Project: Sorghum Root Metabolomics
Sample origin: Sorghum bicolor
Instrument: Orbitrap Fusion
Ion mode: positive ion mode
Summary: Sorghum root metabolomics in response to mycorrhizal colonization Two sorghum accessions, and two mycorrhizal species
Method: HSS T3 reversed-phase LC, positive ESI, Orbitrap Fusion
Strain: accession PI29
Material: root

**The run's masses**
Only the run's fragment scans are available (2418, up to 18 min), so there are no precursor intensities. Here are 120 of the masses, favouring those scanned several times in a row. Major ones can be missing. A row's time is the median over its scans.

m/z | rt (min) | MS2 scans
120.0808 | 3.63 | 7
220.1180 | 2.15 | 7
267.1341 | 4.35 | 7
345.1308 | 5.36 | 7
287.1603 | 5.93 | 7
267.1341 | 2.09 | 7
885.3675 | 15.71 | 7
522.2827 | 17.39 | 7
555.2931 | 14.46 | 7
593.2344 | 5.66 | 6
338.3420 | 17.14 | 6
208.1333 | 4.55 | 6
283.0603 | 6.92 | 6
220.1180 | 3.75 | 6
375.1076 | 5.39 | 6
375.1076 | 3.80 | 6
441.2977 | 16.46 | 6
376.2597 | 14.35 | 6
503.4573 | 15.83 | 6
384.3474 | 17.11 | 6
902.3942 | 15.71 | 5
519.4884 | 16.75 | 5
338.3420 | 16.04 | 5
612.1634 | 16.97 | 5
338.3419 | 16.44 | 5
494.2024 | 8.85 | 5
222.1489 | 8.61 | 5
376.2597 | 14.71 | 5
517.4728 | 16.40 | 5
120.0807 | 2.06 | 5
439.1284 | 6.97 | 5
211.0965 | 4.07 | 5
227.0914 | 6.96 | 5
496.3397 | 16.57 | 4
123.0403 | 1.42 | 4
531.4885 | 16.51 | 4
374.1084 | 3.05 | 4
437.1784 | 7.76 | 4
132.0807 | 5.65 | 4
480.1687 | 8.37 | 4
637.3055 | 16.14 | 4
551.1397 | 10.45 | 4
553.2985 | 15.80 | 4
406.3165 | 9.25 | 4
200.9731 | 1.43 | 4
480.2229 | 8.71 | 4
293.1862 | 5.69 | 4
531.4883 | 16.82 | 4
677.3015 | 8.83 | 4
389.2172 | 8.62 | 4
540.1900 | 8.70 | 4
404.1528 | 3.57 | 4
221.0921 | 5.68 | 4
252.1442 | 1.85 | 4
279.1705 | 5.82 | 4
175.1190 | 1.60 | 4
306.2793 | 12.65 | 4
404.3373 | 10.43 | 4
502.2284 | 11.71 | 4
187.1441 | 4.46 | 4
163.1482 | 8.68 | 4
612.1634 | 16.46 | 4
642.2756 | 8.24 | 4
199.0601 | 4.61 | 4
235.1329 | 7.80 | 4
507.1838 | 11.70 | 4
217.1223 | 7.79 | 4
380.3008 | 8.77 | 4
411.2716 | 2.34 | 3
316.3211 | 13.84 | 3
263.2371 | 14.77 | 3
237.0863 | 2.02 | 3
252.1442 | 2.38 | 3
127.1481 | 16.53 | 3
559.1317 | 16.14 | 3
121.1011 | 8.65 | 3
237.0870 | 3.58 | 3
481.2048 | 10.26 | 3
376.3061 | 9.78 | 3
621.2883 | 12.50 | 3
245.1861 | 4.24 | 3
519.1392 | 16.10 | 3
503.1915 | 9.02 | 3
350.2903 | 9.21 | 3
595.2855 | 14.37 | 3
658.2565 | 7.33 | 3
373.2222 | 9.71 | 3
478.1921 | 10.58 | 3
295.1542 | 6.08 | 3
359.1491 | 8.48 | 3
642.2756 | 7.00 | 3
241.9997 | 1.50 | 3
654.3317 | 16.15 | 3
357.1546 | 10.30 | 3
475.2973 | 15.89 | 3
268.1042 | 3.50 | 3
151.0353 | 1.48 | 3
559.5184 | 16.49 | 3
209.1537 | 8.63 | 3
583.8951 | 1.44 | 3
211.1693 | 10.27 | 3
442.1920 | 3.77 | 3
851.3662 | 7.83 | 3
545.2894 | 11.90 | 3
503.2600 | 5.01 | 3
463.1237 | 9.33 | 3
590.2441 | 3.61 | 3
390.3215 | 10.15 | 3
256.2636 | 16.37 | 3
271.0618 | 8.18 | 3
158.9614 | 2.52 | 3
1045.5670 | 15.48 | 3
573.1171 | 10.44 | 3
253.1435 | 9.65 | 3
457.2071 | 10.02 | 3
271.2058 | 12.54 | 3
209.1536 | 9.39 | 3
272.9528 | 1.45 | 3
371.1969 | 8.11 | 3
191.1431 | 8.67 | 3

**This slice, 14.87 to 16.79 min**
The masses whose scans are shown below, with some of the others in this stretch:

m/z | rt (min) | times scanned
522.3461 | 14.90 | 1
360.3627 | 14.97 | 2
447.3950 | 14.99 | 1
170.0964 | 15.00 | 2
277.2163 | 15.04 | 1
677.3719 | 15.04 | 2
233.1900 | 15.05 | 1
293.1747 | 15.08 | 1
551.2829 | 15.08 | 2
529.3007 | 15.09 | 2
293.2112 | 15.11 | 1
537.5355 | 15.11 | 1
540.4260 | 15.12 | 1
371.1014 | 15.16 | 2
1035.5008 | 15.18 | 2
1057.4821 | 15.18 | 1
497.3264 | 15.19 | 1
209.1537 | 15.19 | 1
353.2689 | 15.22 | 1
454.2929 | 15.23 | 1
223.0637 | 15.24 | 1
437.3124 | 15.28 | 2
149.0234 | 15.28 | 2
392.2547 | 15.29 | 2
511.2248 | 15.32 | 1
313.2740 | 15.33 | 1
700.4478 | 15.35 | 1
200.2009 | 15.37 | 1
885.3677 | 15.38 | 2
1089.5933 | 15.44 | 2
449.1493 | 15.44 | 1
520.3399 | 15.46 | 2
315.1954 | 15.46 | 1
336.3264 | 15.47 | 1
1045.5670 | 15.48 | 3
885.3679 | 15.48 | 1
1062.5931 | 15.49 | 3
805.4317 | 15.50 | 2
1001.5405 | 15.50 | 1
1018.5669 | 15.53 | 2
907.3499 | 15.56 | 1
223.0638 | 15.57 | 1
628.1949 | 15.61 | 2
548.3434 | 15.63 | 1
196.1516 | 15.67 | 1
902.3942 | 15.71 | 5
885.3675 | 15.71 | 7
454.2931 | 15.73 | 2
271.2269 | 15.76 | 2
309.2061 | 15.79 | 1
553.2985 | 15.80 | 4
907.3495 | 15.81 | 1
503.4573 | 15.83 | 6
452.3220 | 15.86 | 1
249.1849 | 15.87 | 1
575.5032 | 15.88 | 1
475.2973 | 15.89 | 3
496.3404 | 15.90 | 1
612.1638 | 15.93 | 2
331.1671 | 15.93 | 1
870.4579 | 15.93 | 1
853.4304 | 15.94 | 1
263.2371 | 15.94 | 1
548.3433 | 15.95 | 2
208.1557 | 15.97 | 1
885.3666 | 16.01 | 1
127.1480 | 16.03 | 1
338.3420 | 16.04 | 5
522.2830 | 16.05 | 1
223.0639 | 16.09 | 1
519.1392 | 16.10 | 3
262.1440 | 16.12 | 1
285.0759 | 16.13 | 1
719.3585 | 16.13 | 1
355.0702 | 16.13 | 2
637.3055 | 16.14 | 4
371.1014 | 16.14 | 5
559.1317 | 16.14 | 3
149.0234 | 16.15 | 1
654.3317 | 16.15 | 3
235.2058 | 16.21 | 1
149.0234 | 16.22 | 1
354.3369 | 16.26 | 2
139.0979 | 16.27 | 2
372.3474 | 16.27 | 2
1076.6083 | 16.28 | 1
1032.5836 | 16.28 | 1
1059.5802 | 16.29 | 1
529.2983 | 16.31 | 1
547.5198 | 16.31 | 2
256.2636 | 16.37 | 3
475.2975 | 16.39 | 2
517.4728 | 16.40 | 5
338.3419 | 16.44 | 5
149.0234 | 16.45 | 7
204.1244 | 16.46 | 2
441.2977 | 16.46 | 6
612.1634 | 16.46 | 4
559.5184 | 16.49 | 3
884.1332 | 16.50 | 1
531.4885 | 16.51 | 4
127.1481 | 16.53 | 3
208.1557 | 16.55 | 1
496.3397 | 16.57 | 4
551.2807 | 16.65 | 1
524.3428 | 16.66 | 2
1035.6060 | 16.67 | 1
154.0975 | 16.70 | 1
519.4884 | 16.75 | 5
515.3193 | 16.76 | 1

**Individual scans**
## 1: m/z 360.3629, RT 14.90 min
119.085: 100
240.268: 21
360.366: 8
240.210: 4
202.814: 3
Fragments: 240.268 C16H34N+, 119.085 C9H11+. Composition C25H46N+; not identified further. Class: Benzene and substituted derivatives.

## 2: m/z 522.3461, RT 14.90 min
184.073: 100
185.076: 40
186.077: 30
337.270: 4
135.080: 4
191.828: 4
Probably LPC 18:2, C26H50NO7P, as [M+H]+. The selected precursor is its M+2 isotope peak.

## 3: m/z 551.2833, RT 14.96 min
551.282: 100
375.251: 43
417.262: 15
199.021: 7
Peaks explained: 417.262 C25H37O5+, 375.251 C23H35O4+, 199.021 C6H8NaO6+. C27H44NaO10+; most likely C27H44O10 as [M+Na]+. No structure assigned.

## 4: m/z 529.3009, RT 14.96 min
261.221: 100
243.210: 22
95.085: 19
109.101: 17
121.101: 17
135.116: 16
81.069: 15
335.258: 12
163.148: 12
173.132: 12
Appears at about the same time as scan 3, and together they fit one molecule, C27H44O10, as [M+Na]+ there and [M+H]+ here. That would make the ion C27H45O10+.

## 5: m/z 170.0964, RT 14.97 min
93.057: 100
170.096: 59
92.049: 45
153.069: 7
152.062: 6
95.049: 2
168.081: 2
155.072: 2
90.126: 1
Losses: H3N (ammonia) to 153.069, C6H6 (benzene) to 92.049. Neutral formula C12H11N ([M+H]+); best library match Diphenylamine, SMILES c1ccc(Nc2ccccc2)cc1. (Benzenoids / Benzene and substituted derivatives)

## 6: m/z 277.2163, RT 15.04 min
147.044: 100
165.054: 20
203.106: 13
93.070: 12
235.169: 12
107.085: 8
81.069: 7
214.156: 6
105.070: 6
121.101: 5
Mass differences fit C3H6 to 235.169. Fragments: 235.169 C15H23O2+, 93.070 C7H9+. Composition C18H29O2+; not identified further.

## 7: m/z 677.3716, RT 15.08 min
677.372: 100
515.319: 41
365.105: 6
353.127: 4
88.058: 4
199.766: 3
Assigned ions: 515.319 C27H47O9+, 365.105 C12H22NaO11+. C31H58NaO14+; most likely C31H58O14 as [M+Na]+. No structure assigned.

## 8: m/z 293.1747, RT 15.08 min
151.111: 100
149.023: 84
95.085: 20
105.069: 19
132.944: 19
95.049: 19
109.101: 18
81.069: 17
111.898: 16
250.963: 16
Fragments: 151.111 C10H15O+, 149.023 C8H5O3+, 109.101 C8H13+, 105.069 C8H9+, 95.085 C7H11+, 95.049 C6H7O+. C17H25O4+; most likely C17H24O4 as [M+H]+. No structure assigned.

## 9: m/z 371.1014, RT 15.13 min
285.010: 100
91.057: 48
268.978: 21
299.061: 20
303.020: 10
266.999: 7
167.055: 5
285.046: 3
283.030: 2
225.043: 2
Likely siloxane background ion.

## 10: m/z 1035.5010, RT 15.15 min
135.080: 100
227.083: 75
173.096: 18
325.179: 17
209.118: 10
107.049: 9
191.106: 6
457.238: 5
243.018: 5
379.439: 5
Low-mass fragments fit 135.080 C9H11O+, 107.049 C7H7O+. No formula scored well. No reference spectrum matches.

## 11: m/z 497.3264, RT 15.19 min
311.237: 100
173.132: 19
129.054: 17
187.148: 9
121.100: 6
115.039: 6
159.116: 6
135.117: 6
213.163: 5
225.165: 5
Assigned product ions: 173.132 C13H17+, 129.054 C6H9O3+. Composition C31H45O5+; not identified further.

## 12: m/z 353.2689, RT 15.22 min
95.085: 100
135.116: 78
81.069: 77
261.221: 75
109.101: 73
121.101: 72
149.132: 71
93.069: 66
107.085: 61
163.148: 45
Assigned ions: 261.221 C18H29O+, 135.116 C10H15+, 95.085 C7H11+, 81.069 C6H9+. Composition C21H37O4+; not identified further. Class: Fatty Acyls. May be an in-source fragment.

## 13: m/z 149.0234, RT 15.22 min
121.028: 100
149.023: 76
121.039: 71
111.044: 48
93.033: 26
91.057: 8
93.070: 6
Peaks explained: 121.028 C7H5O2+, 93.033 C6H5O+. Composition C8H5O3+; not identified further. May be an in-source fragment.

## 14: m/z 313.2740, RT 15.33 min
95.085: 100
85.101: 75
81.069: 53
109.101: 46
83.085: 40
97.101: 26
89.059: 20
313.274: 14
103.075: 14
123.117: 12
Assigned product ions: 95.085 C7H11+, 85.101 C6H13+. Composition C19H37O3+; not identified further. Class: Glycerolipids.

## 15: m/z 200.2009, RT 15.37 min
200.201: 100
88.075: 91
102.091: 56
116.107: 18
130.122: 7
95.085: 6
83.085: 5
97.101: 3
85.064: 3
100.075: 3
Fragments: 130.122 C7H16NO+, 116.107 C6H14NO+, 102.091 C5H12NO+, 88.075 C4H10NO+. C12H26NO+; most likely C12H25NO as [M+H]+. No structure assigned.
Chance of each structure for C12H25NO [M+H]+:
- Dodecanamide, CCCCCCCCCCCC(N)=O: 0.44
- N,N-Dimethyldecanamide, CCCCCCCCCC(=O)N(C)C: 0.05
- not listed: 0.51

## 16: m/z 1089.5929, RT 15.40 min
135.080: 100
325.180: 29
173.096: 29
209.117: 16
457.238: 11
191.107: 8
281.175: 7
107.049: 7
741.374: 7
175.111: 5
Low-mass fragments fit 135.080 C9H11O+, 107.049 C7H7O+. No formula scored well. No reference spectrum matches.

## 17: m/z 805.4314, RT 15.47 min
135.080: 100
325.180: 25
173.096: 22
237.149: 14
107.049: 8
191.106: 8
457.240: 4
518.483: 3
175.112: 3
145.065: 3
Low-mass fragments fit 135.080 C9H11O+, 107.049 C7H7O+. No formula scored well. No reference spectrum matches.

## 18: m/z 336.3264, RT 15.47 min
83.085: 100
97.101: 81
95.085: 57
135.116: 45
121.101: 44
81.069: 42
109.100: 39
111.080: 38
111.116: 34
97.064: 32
Assigned product ions: 135.116 C10H15+, 121.101 C9H13+, 97.101 C7H13+, 95.085 C7H11+, 83.085 C6H11+, 81.069 C6H9+. Level 3: related to the [M+H]+ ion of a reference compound, NCCCCCCCCCCCCCCCC(=O)C1CCCCC1, with -H2 (-2.0157 Da). Ion C22H42NO+, neutral C22H41NO. Likely change: two fewer hydrogens (one more ring or double bond). The formula is firmer than the structure.

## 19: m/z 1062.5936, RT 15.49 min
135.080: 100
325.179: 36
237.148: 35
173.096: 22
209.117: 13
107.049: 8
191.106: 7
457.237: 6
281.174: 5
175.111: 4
Low-mass fragments fit 135.080 C9H11O+, 107.049 C7H7O+. No formula scored well. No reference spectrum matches.

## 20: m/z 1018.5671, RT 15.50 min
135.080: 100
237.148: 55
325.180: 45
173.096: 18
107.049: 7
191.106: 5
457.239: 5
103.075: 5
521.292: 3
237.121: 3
Low-mass fragments fit 135.080 C9H11O+, 107.049 C7H7O+. No formula scored well. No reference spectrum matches.

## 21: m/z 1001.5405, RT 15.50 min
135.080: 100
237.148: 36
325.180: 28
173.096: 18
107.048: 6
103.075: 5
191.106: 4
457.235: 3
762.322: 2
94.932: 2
Low-mass fragments fit 135.080 C9H11O+, 107.048 C7H7O+, 103.075 C5H11O2+. No formula scored well. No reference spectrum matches.

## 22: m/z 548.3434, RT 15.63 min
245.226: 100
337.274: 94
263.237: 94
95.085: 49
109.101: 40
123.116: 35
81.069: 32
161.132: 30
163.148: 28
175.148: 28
Peaks explained: 263.237 C18H31O+, 245.226 C18H29+, 123.116 C9H15+, 109.101 C8H13+, 95.085 C7H11+, 81.069 C6H9+. C27H50NO10+; most likely C27H46O10 as [M+NH4]+. No structure assigned. Class: Fatty Acyls.

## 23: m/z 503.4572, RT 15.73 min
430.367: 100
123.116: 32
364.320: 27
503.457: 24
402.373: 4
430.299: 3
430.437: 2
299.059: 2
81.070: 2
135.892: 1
Assigned ions: 430.367 C28H48NO2+, 123.116 C9H15+. Formula C32H58N2O2 ([M+H]+), rings plus double bonds: 5. No structure assigned.

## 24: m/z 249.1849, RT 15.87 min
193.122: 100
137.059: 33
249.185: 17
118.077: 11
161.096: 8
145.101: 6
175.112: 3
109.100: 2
Assigned product ions: 193.122 C12H17O2+, 161.096 C11H13O+, 145.101 C11H13+, 137.059 C8H9O2+. Composition C16H25O2+; not identified further.

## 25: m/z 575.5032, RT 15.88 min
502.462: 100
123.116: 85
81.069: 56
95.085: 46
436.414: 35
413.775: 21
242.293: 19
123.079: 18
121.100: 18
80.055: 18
Assigned ions: 123.116 C9H15+, 81.069 C6H9+. Best ion formula, uncertain: C37H67O4+.

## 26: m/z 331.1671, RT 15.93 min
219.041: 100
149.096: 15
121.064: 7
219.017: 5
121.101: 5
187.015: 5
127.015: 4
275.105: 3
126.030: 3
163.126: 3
Assigned product ions: 219.041 C8H12O5P+, 187.015 C7H8O4P+, 149.096 C10H13O+, 127.015 C2H8O4P+, 121.101 C9H13+, 121.064 C8H9O+. C16H28O5P+; most likely C16H27O5P as [M+H]+. No structure assigned. Class: Organic phosphoric acids and derivatives.
Chance of each structure for C16H27O5P [M+H]+:
- (3,5-ditert-butyl-4-hydroxyphenyl) dimethyl phosphate, COP(=O)(OC)Oc1cc(C(C)(C)C)c(O)c(C(C)(C)C)c1: 0.50
- not listed: 0.50

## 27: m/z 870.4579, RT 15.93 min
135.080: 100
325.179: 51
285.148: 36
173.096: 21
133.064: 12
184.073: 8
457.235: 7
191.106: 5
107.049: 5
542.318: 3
Fragment formulas: 325.179 C21H25O3+, 135.080 C9H11O+. C54H64NO9+; most likely C54H60O9 as [M+NH4]+. No structure assigned. Class: Benzene and substituted derivatives.
Chance of each structure for C54H60O9 [M+NH4]+:
- CC1(C)c2ccc(cc2)OCC(O)COc2ccc(cc2)C(C)(C)c2ccc(cc2)OCC(O)COc2ccc(cc2)C(C)(C)c2ccc(cc2)OCC(O)COc2ccc1cc2: 0.16
- CC(C)(c1ccc(O)cc1)c1ccc(OCC(O)COc2ccc(C(C)(C)c3ccc(OCC(O)COc4ccc(C(C)(C)c5ccc(OCC6CO6)cc5)cc4)cc3)cc2)cc1 (in silico): 0.06
- C=C(C)c1ccccc1OCC(O)COc1ccc(C(C)(C)c2ccc(OCC(O)COc3ccc(C(C)(C)c4ccc(OCC(O)COc5ccccc5)cc4)cc3)cc2)cc1 (in silico): 0.03
- not listed: 0.75

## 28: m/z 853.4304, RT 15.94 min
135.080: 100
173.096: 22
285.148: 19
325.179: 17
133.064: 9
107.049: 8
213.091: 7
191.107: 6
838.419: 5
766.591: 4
Appears at about the same time as scan 27, and the two masses fit one molecule, C54H60O9, as [M+NH4]+ there and [M+H]+ here. The ion is then C54H61O9+.
Chance of each structure for C54H60O9 [M+H]+:
- CC1(C)c2ccc(cc2)OCC(O)COc2ccc(cc2)C(C)(C)c2ccc(cc2)OCC(O)COc2ccc(cc2)C(C)(C)c2ccc(cc2)OCC(O)COc2ccc1cc2: 0.21
- C=C(C)c1ccc(OCC(O)COc2ccc(C(C)(C)c3ccc(OCC(O)COc4ccc(C(C)(C)c5ccc(OCC(O)COc6ccccc6)cc5)cc4)cc3)cc2)cc1 (in silico): 0.05
- CC(C)(c1ccc(O)cc1)c1ccc(OCC(O)COc2ccc(C(C)(C)c3ccc(OCC(O)COc4ccc(C(C)(C)c5ccc(OCC6CO6)cc5)cc4)cc3)cc2)cc1 (in silico): 0.04
- not listed: 0.70

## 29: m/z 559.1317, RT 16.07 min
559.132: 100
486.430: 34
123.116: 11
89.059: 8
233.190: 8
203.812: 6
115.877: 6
Low-mass fragments fit 123.116 C9H15+, 89.059 C4H9O2+. No formula scored well. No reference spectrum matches.

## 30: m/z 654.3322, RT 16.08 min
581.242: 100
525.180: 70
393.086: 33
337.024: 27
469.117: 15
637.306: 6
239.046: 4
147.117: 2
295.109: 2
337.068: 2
Fragments: 581.242 C29H43O8P2+, 525.180 C25H35O8P2+. Likely CC(C)(C)c1ccc(OP2(=O)OCC3(CO2)COP(=O)(Oc2ccc(C(C)(C)C)cc2C(C)(C)C)OC3)c(C(C)(C)C)c1 (C33H50O8P2, [M+NH4]+). Class: Organic phosphoric acids and derivatives.
Chance of each structure for C33H50O8P2 [M+NH4]+:
- CC(C)(C)c1ccc(OP2(=O)OCC3(CO2)COP(=O)(Oc2ccc(C(C)(C)C)cc2C(C)(C)C)OC3)c(C(C)(C)C)c1: 0.72
- not listed: 0.28

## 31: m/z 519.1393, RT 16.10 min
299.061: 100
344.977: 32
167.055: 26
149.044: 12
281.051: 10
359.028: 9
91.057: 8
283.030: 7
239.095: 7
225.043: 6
Likely siloxane background ion.

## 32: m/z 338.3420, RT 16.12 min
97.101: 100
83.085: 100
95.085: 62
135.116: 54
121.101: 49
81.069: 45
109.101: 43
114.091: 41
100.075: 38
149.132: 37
Peaks explained: 97.101 C7H13+, 83.085 C6H11+. C22H44NO+; most likely C22H43NO as [M+H]+. No structure assigned. Class: Fatty Acyls.

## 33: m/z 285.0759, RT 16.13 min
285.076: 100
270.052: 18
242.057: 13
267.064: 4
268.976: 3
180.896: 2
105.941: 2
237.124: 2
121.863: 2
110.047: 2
Mass differences fit H2O to 267.064. Tentatively Acacetin, COc1ccc(-c2cc(=O)c3c(O)cc(O)cc3o2)cc1 or a related isomer (C16H12O5, [M+H]+).
Chance of each structure for C16H12O5 [M+H]+:
- Acacetin, COc1ccc(-c2cc(=O)c3c(O)cc(O)cc3o2)cc1: 0.20
- Genkwanin, COc1cc(O)c2c(=O)cc(-c3ccc(O)cc3)oc2c1: 0.08
- not listed: 0.72

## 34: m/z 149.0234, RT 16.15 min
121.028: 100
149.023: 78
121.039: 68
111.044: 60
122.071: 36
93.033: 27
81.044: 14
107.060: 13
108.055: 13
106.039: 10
Mass differences fit CO to 121.028. Assigned product ions: 121.028 C7H5O2+, 93.033 C6H5O+. Composition C8H5O3+; not identified further.

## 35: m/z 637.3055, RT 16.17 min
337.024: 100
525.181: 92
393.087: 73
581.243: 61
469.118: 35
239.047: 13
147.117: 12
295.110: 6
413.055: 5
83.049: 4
Elutes with scan 30, and together they fit one molecule, C33H50O8P2, as [M+NH4]+ there and [M+H]+ here. Assigned product ions: 337.024 C18H10O5P+, 147.117 C11H15+. [M+H]+ of C33H50O8P2; best candidate, uncertain: CC(C)(C)c1ccc(OP2(=O)OCC3(CO2)COP(=O)(Oc2ccc(C(C)(C)C)cc2C(C)(C)C)OC3)c(C(C)(C)C)c1.

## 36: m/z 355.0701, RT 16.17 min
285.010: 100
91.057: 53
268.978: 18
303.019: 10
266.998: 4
Likely siloxane background ion.

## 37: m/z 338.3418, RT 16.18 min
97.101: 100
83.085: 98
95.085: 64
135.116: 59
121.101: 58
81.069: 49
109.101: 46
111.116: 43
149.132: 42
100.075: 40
Peaks explained: 135.116 C10H15+, 121.101 C9H13+, 97.101 C7H13+, 95.085 C7H11+, 83.085 C6H11+, 81.069 C6H9+. C22H44NO+; most likely C22H43NO as [M+H]+. No structure assigned. Class: Fatty Acyls.

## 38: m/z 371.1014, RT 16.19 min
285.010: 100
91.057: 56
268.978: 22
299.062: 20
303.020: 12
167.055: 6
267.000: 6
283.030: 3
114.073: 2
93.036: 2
Likely siloxane background ion.

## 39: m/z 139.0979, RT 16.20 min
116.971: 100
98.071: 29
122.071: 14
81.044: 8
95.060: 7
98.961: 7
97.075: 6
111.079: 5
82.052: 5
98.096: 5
Mass differences fit NH3 to 122.071. Assigned product ions: 122.071 C6H8N3+, 98.071 C4H8N3+. C6H11N4+; most likely C6H10N4 as [M+H]+. No structure assigned. Some main peaks are unassigned, so the spectrum may be mixed.

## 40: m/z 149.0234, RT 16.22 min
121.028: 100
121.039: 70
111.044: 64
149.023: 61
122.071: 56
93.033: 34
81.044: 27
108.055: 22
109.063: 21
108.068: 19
Mass differences fit CO to 121.028. Fragments: 121.028 C7H5O2+, 93.033 C6H5O+. Composition C8H5O3+; not identified further. Some main peaks are unassigned, so the spectrum may be mixed.

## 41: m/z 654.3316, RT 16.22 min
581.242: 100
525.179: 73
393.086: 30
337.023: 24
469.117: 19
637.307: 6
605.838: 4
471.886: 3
Peaks explained: 581.242 C29H43O8P2+, 525.179 C25H35O8P2+, 469.117 C21H27O8P2+, 337.023 C11H15O8P2+. Likely CC(C)(C)c1ccc(OP2(=O)OCC3(CO2)COP(=O)(Oc2ccc(C(C)(C)C)cc2C(C)(C)C)OC3)c(C(C)(C)C)c1 (C33H50O8P2, [M+NH4]+).
Chance of each structure for C33H50O8P2 [M+NH4]+:
- CC(C)(C)c1ccc(OP2(=O)OCC3(CO2)COP(=O)(Oc2ccc(C(C)(C)C)cc2C(C)(C)C)OC3)c(C(C)(C)C)c1: 0.71
- not listed: 0.29

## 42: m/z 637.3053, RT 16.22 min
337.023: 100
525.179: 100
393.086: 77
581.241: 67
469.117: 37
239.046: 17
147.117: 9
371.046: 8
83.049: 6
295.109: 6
Comes out with scan 30, and the two masses fit one molecule, C33H50O8P2, as [M+NH4]+ there and [M+H]+ here. That would make the ion C33H51O8P2+.

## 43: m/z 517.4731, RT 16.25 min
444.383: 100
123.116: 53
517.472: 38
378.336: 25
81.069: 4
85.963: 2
Ranked ion formulas (unconfirmed): C33H61N2O2+ 0.87. The first would be C33H60N2O2 as [M+H]+. If C33H61N2O2+: fragment formulas: 444.383 C29H50NO2+, 378.336 C24H44NO2+, 123.116 C9H15+. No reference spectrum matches.

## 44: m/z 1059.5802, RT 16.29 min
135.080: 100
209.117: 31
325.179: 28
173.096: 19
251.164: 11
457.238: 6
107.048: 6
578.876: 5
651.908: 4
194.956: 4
Low-mass fragments fit 135.080 C9H11O+, 107.048 C7H7O+. No formula scored well. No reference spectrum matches.

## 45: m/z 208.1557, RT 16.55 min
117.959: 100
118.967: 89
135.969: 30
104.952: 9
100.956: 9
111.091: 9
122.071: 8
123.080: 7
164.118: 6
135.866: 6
Likely inorganic or metal-containing ion.

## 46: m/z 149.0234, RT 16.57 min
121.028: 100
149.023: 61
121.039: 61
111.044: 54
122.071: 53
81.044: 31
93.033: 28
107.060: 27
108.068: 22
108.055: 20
Mass differences fit CO to 121.028. Composition C8H5O3+; not identified further. Some main peaks are unassigned, so the spectrum may be mixed.

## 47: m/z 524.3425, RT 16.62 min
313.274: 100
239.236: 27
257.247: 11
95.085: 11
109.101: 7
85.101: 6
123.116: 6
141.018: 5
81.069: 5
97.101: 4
Assigned ions: 313.274 C19H37O3+, 257.247 C16H33O2+, 239.236 C16H31O+, 109.101 C8H13+, 95.085 C7H11+, 85.101 C6H13+. C25H50NO10+; most likely C25H46O10 as [M+NH4]+. No structure assigned.
Chance of each structure for C25H46O10 [M+NH4]+:
- CCCCCCCCCCCCCCCC(=O)OCC(O)COC1OC(C(=O)O)C(O)C(O)C1O (in silico): 0.15
- CCCCCCCCCCCCCCCC(=O)OCC(CO)OC1OC(C(=O)O)C(O)C(O)C1O (in silico): 0.05
- not listed: 0.80

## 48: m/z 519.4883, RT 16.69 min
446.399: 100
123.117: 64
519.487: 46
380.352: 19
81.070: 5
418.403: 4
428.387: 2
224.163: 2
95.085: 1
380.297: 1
Peaks explained: 446.399 C29H52NO2+, 123.117 C9H15+. Best ion formula, uncertain: C33H63N2O2+.

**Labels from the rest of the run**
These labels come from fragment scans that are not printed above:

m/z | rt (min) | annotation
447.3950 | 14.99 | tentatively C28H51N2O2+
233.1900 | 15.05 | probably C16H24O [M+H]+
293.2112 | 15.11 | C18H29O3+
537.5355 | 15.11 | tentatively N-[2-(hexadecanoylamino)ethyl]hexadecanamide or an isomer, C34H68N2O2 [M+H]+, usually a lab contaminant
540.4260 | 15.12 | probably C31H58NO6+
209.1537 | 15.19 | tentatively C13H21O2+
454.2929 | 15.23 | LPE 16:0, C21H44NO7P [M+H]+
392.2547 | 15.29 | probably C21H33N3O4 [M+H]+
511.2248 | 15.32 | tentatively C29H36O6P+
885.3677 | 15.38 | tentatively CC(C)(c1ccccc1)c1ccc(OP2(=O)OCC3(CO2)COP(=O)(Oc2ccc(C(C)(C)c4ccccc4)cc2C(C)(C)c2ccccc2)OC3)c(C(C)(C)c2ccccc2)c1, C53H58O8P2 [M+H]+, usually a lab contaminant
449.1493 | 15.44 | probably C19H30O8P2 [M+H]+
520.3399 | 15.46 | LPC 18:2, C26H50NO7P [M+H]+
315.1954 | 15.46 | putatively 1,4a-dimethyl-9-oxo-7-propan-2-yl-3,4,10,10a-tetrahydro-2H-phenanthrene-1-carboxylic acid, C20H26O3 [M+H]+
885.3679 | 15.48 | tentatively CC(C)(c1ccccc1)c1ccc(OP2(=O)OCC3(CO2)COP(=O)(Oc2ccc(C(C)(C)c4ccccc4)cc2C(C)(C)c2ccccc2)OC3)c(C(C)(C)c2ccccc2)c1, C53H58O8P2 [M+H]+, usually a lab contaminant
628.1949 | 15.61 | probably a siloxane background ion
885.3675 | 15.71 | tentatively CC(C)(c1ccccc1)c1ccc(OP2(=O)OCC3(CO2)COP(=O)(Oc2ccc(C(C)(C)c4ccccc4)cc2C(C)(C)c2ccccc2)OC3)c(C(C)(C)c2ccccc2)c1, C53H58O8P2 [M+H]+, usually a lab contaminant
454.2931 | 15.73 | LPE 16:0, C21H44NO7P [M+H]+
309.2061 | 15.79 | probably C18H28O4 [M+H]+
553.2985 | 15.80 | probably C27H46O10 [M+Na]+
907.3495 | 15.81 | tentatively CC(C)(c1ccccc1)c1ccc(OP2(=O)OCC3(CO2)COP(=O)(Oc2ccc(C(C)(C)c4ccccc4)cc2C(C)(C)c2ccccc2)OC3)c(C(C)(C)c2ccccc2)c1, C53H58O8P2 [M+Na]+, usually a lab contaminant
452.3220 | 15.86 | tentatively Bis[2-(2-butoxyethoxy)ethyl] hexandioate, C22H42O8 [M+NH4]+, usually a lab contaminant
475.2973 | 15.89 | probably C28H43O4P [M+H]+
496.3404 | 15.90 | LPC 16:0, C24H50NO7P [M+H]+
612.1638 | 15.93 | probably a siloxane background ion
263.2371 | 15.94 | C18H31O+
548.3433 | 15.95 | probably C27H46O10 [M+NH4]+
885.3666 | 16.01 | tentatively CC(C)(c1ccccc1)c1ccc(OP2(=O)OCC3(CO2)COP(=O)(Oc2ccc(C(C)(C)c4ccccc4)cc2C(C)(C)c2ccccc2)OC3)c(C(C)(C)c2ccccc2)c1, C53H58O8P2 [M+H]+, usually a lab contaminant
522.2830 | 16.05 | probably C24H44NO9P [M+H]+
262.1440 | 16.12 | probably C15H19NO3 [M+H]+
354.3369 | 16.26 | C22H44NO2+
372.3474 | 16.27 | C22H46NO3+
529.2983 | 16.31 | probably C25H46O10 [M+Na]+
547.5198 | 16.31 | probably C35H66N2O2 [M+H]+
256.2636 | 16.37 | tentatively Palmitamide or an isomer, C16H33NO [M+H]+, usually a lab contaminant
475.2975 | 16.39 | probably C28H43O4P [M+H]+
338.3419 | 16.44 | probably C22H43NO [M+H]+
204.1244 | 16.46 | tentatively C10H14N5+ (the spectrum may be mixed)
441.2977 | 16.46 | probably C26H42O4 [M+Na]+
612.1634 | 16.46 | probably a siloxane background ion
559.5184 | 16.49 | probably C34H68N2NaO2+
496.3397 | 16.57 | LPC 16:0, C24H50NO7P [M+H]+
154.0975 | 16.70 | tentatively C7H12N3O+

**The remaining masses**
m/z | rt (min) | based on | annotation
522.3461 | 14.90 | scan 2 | perhaps an isotope peak of C26H51NO7P+
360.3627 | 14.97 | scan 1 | C25H46N+
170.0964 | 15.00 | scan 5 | putatively Diphenylamine, C12H11N [M+H]+
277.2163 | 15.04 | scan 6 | probably C18H29O2+
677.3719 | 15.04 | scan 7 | probably C31H58O14 [M+Na]+
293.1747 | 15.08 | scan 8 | probably C17H24O4 [M+H]+
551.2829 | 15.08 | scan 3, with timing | probably [M+Na]+ of the molecule that gives 529.3007 (C27H44O10)
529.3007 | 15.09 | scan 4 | probably C27H44O10 [M+H]+
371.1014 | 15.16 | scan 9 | probably a siloxane background ion
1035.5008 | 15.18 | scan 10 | unknown
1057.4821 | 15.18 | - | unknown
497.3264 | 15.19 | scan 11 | probably C31H45O5+
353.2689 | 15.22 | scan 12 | C21H37O4+
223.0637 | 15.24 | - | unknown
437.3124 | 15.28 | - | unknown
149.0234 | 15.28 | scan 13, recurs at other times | C8H5O3+ (perhaps background, or a peak's tail)
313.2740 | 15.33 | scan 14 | C19H37O3+
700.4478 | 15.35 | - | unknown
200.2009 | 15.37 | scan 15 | probably C12H25NO [M+H]+
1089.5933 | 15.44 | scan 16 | unknown
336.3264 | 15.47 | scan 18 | probably C22H41NO [M+H]+
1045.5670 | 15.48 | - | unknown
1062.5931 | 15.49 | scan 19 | unknown
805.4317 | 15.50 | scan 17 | unknown
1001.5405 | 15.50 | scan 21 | unknown
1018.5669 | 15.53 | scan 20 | unknown
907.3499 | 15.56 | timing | probably [M+Na]+ of the molecule that gives 885.3679 (C53H58O8P2), usually a lab contaminant
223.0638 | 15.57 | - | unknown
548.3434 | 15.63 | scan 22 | probably C27H46O10 [M+NH4]+
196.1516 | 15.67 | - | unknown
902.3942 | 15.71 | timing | probably [M+NH4]+ of the molecule that gives 885.3675 (C53H58O8P2), usually a lab contaminant
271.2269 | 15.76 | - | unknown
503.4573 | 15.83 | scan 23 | probably C32H58N2O2 [M+H]+
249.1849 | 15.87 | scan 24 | C16H25O2+
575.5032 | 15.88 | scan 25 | tentatively C37H67O4+
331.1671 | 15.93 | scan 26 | probably C16H27O5P [M+H]+
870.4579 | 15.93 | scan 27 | probably C54H60O9 [M+NH4]+
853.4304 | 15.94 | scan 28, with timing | probably [M+H]+ of the molecule that gives 870.4579 (C54H60O9)
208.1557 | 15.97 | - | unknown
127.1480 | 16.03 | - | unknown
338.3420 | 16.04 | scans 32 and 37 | probably C22H43NO [M+H]+
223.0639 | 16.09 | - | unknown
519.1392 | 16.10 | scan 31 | probably a siloxane background ion
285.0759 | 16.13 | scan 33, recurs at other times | tentatively Acacetin or an isomer, C16H12O5 [M+H]+ (perhaps background, or a peak's tail)
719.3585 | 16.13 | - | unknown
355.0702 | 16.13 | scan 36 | probably a siloxane background ion
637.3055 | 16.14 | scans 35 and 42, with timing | probably [M+H]+ of the molecule that gives 654.3317 (C33H50O8P2), usually a lab contaminant
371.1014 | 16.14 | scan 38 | probably a siloxane background ion
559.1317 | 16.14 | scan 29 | unknown
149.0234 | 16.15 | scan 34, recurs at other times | probably C8H5O3+ (perhaps background, or a peak's tail)
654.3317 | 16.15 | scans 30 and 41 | likely CC(C)(C)c1ccc(OP2(=O)OCC3(CO2)COP(=O)(Oc2ccc(C(C)(C)C)cc2C(C)(C)C)OC3)c(C(C)(C)C)c1, C33H50O8P2 [M+NH4]+, usually a lab contaminant
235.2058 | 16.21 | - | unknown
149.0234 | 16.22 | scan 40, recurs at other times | probably C8H5O3+ (the spectrum may be mixed) (perhaps background, or a peak's tail)
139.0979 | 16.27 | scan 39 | probably C6H10N4 [M+H]+ (the spectrum may be mixed)
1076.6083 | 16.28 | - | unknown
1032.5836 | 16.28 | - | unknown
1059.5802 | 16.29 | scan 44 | unknown
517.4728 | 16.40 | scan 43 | unknown
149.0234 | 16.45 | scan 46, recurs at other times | probably C8H5O3+ (the spectrum may be mixed) (perhaps background, or a peak's tail)
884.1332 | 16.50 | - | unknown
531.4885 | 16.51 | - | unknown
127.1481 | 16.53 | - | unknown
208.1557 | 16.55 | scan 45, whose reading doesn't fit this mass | unknown
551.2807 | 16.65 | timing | probably [M+2Na-H]+ of the molecule that gives 524.3428 (C25H46O10)
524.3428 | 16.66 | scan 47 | probably C25H46O10 [M+NH4]+
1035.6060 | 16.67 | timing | probably [2M+Na]+ of the molecule that gives 524.3428 (C25H46O10)
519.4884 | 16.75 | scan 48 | tentatively C33H63N2O2+
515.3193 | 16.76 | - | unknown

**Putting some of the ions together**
- At 15.09 min, 2 masses probably come from one molecule, C27H44O10: 529.3007 [M+H]+ and 551.2829 [M+Na]+.
- At 15.48 min, 2 masses probably come from one molecule, tentatively CC(C)(c1ccccc1)c1ccc(OP2(=O)OCC3(CO2)COP(=O)(Oc2ccc(C(C)(C)c4ccccc4)cc2C(C)(C)c2ccccc2)OC3)c(C(C)(C)c2ccccc2)c1 (C53H58O8P2), usually a lab contaminant: 885.3679 [M+H]+ and 907.3499 [M+Na]+.
- At 15.71 min, 2 masses probably come from one molecule, tentatively CC(C)(c1ccccc1)c1ccc(OP2(=O)OCC3(CO2)COP(=O)(Oc2ccc(C(C)(C)c4ccccc4)cc2C(C)(C)c2ccccc2)OC3)c(C(C)(C)c2ccccc2)c1 (C53H58O8P2), usually a lab contaminant: 885.3675 [M+H]+ and 902.3942 [M+NH4]+.
- At 15.93 min, 2 masses probably come from one molecule, C54H60O9: 870.4579 [M+NH4]+ and 853.4304 [M+H]+.
- At 16.15 min, 2 masses probably come from one molecule, likely CC(C)(C)c1ccc(OP2(=O)OCC3(CO2)COP(=O)(Oc2ccc(C(C)(C)C)cc2C(C)(C)C)OC3)c(C(C)(C)C)c1 (C33H50O8P2), usually a lab contaminant: 654.3317 [M+NH4]+ and 637.3055 [M+H]+.
- At 16.66 min, 3 masses probably come from one molecule, C25H46O10: 524.3428 [M+NH4]+, 551.2807 [M+2Na-H]+ and 1035.6060 [2M+Na]+.